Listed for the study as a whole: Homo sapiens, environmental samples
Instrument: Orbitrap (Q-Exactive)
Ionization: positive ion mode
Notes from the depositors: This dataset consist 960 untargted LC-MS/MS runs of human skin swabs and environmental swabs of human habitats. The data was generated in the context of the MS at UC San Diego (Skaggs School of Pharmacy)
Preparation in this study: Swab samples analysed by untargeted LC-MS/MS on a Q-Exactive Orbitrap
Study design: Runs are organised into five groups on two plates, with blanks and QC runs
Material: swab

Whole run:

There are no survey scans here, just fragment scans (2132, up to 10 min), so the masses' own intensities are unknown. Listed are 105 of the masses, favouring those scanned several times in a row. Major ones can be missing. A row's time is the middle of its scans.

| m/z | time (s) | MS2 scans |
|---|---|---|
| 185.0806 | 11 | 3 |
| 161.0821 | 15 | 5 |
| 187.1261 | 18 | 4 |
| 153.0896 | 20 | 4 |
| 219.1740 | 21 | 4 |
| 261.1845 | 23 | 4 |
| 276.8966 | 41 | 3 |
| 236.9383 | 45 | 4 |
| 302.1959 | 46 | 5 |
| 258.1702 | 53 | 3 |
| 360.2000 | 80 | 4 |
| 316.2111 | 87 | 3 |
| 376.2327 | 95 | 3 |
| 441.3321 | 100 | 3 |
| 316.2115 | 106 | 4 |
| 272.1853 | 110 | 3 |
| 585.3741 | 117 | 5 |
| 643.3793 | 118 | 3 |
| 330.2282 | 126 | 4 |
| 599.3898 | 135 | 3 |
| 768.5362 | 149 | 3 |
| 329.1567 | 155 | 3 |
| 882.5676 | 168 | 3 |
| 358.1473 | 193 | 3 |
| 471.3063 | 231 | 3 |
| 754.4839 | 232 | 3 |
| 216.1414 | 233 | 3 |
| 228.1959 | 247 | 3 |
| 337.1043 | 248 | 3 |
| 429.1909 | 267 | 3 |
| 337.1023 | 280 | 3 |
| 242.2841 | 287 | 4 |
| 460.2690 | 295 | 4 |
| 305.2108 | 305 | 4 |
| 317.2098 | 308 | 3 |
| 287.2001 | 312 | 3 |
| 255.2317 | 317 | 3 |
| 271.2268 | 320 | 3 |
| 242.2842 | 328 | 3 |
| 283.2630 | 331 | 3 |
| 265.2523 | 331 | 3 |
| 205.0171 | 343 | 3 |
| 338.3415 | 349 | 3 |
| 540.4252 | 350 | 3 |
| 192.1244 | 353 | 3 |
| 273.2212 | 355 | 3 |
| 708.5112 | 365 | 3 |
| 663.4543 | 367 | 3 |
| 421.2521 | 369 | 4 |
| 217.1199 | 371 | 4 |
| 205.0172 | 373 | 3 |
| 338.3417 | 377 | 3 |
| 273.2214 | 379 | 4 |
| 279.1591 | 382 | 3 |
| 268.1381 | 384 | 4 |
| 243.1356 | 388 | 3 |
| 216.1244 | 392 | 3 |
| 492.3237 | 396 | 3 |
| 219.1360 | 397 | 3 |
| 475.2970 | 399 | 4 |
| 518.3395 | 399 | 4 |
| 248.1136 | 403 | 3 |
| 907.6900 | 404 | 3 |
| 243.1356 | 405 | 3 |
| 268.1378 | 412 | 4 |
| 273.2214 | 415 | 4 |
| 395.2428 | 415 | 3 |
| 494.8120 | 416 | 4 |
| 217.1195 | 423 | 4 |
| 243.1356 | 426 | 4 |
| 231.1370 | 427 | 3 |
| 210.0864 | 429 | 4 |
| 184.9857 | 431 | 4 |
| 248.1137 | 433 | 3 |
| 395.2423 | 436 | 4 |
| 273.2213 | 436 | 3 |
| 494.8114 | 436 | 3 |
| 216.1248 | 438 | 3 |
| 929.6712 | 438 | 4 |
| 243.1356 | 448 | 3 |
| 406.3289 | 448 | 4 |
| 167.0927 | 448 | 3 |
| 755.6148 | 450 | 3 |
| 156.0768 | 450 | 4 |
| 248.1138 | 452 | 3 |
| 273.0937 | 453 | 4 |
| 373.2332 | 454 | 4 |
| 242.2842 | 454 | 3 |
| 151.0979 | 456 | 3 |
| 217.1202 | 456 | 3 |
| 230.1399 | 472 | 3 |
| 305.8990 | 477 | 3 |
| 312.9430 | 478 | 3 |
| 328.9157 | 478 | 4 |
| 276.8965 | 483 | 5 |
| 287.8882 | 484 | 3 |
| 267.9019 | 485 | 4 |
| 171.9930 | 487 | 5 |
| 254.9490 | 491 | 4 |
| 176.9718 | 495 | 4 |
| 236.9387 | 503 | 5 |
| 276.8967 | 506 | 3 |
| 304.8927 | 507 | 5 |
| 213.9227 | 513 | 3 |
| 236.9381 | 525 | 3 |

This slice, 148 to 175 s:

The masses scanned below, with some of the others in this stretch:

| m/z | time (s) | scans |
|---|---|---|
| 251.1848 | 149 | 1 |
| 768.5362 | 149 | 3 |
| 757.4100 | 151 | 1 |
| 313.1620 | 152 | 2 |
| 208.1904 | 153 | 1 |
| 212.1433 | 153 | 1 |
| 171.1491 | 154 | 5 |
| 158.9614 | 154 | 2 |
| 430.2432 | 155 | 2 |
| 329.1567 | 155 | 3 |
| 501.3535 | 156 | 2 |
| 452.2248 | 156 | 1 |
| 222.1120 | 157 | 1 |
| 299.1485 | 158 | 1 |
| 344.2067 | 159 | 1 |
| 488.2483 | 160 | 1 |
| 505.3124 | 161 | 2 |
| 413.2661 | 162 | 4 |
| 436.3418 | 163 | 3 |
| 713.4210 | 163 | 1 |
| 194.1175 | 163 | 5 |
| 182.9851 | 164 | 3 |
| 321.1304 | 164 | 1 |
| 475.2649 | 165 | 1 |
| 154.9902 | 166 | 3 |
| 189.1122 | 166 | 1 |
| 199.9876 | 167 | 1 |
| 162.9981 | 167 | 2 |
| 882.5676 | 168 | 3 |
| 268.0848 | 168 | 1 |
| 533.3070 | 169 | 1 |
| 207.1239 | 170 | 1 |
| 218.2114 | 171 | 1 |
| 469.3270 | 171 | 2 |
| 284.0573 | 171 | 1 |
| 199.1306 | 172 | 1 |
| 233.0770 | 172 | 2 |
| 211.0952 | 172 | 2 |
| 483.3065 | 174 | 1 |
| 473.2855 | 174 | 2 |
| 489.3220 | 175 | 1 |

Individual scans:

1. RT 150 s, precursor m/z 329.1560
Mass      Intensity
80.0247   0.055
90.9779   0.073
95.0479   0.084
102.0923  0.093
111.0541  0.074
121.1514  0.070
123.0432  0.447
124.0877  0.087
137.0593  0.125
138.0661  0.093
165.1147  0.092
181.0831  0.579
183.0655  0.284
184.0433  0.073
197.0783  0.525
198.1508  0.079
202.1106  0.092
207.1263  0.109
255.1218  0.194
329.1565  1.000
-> Ion C14H26NaO7+, likely [M+Na]+ of C14H26O7; structure open. This scan alone may not settle the call.
Assigned peaks: 329.1565: C14H26NaO7+ precursor | 255.1218: C11H20NaO5+ loss of C3H6O2 | 197.0783: C8H14NaO4+ | 181.0831: C8H14NaO3+ | 137.0593: C8H9O2+ | 95.0479: C4H8NaO+

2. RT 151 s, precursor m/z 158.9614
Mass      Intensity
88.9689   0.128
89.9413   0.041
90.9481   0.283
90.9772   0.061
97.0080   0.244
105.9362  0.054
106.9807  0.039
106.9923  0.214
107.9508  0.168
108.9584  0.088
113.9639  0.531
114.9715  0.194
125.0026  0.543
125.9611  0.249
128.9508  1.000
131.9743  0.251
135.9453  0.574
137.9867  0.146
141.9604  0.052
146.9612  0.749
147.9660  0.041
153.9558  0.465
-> Likely salt cluster ion.

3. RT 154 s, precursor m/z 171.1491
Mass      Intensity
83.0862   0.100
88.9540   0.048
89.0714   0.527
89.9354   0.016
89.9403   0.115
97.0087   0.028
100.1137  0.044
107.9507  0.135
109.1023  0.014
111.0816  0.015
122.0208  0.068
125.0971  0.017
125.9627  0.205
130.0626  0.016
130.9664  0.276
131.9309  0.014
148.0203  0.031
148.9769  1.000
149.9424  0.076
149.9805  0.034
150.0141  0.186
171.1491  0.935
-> Composition C9H19N2O+; not identified further. This scan alone may not settle the call. Much of the strong signal is not assigned to this ion.

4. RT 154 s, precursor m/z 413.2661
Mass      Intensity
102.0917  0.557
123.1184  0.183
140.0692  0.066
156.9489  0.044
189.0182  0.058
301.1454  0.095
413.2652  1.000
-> Composition C24H38NaO4+; not identified further. This scan alone may not settle the call.

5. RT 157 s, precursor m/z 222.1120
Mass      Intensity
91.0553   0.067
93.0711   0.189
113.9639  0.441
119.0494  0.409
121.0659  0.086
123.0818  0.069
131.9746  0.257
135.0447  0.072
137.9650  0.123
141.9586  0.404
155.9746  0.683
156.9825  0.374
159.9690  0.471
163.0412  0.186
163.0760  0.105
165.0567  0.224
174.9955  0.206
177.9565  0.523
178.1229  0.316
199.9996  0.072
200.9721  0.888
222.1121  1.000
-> Composition C12H16NO3+; not identified further. This scan alone may not settle the call. Much of the strong signal is not assigned to this ion.

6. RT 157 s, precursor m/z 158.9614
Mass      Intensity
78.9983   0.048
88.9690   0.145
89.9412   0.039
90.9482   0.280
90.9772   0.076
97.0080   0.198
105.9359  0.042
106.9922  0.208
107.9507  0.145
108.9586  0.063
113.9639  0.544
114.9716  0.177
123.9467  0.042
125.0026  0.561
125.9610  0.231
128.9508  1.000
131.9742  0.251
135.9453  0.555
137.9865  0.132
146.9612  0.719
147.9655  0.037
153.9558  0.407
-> Likely salt cluster ion.

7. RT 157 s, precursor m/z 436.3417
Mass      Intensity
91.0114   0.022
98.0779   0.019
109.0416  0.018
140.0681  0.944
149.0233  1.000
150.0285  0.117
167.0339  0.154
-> Best ion formula, uncertain: C26H46NO4+.
Assigned peaks: 167.0339: C8H7O4+ | 149.0233: C8H5O3+

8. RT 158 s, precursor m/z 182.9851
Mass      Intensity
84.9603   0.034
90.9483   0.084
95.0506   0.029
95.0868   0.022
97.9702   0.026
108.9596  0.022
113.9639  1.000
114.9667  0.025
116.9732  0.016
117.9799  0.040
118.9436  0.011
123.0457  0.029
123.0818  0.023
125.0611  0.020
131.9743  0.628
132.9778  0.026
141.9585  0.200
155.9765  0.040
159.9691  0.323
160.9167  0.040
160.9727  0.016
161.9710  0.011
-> Likely inorganic or metal-containing ion.

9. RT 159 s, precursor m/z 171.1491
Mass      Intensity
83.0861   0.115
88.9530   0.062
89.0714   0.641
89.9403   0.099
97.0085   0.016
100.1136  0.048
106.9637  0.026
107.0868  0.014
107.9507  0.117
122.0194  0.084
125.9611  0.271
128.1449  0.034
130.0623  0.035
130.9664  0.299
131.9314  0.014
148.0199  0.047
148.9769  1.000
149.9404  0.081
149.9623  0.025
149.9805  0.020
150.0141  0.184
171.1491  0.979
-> Composition C9H19N2O+; not identified further. This scan alone may not settle the call. Much of the strong signal is not assigned to this ion.

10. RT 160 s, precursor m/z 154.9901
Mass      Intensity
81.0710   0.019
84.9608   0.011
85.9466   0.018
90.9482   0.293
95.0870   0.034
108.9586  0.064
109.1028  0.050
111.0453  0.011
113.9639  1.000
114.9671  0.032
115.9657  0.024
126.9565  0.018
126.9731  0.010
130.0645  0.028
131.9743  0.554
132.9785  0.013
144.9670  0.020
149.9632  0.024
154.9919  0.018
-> Likely inorganic or metal-containing ion.

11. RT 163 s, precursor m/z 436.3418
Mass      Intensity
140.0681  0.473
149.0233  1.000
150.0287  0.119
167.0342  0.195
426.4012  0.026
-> Best ion formula, uncertain: C26H46NO4+. Likely class: Benzene and substituted derivatives.
Assigned peaks: 167.0342: C8H7O4+ | 149.0233: C8H5O3+

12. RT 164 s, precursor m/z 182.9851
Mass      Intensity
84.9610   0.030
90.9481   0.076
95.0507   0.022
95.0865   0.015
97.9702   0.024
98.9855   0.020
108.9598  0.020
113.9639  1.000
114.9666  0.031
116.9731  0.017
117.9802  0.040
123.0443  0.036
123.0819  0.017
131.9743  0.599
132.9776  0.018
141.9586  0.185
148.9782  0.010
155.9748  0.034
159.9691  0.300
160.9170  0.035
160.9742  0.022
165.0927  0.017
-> Likely inorganic or metal-containing ion.

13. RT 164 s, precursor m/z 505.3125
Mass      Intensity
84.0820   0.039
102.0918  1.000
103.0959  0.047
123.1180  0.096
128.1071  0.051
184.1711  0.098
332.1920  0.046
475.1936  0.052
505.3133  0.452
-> Best ion formula, uncertain: C22H47O12+. The selected precursor is its M+2 isotope peak.

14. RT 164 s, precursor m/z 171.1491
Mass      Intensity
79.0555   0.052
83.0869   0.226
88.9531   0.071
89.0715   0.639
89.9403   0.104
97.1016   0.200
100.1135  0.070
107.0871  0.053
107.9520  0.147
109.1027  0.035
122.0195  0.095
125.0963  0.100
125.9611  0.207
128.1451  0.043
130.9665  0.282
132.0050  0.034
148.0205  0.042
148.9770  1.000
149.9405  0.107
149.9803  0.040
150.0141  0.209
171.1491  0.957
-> Composition C9H19N2O+; not identified further. This scan alone may not settle the call. Much of the strong signal is not assigned to this ion.

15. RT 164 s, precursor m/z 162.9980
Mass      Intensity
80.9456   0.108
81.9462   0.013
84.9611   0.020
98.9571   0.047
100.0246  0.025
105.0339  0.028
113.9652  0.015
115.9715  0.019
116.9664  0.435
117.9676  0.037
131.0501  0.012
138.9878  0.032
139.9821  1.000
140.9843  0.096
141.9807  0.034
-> Likely inorganic or metal-containing ion.

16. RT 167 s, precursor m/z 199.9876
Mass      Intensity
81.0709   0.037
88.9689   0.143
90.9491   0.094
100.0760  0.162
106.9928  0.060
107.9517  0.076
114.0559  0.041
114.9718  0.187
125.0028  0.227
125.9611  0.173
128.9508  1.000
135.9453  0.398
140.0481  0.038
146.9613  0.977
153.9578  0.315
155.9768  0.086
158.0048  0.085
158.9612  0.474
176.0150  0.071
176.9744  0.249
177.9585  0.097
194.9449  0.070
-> Likely inorganic or metal-containing ion.

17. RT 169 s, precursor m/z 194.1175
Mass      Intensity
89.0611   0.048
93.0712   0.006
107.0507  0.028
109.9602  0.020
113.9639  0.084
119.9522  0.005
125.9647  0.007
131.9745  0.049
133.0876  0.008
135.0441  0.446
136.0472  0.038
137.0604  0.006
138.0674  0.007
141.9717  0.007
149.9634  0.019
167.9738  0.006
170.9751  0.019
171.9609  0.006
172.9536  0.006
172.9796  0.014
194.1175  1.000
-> Composition C11H16NO2+; not identified further. This scan alone may not settle the call.
Assigned peaks: 194.1175: C11H16NO2+ precursor | 135.0441: C8H7O2+ loss of C3H9N

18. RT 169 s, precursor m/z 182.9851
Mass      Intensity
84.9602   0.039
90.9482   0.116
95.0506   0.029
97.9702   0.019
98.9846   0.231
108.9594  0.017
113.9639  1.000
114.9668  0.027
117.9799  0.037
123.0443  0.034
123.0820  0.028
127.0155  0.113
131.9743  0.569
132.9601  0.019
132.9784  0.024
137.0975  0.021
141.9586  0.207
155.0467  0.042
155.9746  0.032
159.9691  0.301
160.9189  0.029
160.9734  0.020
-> Likely inorganic or metal-containing ion.

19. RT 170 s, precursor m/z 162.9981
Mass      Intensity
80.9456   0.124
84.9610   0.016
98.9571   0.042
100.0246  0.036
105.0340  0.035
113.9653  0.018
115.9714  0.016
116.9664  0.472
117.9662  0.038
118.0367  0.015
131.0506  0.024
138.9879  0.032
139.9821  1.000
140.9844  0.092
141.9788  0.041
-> Likely inorganic or metal-containing ion.

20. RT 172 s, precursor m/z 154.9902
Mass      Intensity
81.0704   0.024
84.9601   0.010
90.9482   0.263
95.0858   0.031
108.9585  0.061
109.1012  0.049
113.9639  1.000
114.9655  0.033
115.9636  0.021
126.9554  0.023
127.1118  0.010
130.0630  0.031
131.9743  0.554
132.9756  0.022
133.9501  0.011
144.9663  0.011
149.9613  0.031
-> Likely inorganic or metal-containing ion.

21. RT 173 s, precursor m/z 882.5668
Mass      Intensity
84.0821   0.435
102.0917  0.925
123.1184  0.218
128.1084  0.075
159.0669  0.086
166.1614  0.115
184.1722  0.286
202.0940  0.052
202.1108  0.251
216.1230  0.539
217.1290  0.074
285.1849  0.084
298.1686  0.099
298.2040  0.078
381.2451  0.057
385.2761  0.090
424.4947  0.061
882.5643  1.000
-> Low-mass fragments fit 159.0669 C8H7N4+, 102.0917 C5H12NO+.

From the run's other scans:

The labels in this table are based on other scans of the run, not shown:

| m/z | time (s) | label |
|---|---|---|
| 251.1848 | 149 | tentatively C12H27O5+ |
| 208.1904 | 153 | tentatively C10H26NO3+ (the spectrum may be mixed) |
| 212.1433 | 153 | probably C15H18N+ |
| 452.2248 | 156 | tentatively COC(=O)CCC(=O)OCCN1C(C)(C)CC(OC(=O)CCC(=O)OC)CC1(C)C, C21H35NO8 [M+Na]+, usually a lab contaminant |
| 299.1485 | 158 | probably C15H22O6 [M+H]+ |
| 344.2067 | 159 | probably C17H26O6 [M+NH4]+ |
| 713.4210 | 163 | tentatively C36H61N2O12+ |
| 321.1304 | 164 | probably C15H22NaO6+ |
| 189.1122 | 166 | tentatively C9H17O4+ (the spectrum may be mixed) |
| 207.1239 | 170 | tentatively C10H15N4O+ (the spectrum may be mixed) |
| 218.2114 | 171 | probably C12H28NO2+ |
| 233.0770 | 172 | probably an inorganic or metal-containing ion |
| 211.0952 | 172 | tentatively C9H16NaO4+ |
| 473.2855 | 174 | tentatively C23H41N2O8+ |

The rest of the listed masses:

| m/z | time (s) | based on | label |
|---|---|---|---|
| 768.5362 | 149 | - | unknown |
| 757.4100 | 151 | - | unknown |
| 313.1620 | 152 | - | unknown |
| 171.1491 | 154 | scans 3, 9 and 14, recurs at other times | probably C9H19N2O+ (the spectrum may be mixed) (perhaps background, or a peak's tail) |
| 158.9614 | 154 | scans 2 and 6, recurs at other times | probably a salt cluster ion (perhaps background, or a peak's tail) |
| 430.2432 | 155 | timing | probably [M+H]+ of the molecule that gives 452.2248 (C21H35NO8), usually a lab contaminant |
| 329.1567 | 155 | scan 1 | probably C14H26O7 [M+Na]+ |
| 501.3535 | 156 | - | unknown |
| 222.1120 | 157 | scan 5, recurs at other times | probably C12H16NO3+ (the spectrum may be mixed) (perhaps background, or a peak's tail) |
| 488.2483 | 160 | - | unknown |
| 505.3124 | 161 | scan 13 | perhaps an isotope peak of C22H47O12+ |
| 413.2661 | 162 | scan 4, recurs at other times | probably C24H38NaO4+ (perhaps background, or a peak's tail) |
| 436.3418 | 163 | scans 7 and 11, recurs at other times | tentatively C26H46NO4+ (perhaps background, or a peak's tail) |
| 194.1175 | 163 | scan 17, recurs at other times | probably C11H16NO2+ (perhaps background, or a peak's tail) |
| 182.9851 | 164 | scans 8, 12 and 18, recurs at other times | probably an inorganic or metal-containing ion (perhaps background, or a peak's tail) |
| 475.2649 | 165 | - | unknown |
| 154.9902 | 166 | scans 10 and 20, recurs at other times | probably an inorganic or metal-containing ion (perhaps background, or a peak's tail) |
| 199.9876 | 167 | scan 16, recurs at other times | probably an inorganic or metal-containing ion (perhaps background, or a peak's tail) |
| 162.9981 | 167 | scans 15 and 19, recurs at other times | probably an inorganic or metal-containing ion (perhaps background, or a peak's tail) |
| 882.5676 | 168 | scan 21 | unknown |
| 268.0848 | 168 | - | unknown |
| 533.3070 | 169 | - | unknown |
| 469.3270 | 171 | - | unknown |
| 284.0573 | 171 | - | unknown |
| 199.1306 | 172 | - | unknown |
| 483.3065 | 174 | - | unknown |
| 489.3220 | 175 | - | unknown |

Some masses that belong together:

- At 156 s, 2 masses probably come from one molecule, tentatively COC(=O)CCC(=O)OCCN1C(C)(C)CC(OC(=O)CCC(=O)OC)CC1(C)C (C21H35NO8), usually a lab contaminant: 452.2248 [M+Na]+ and 430.2432 [M+H]+.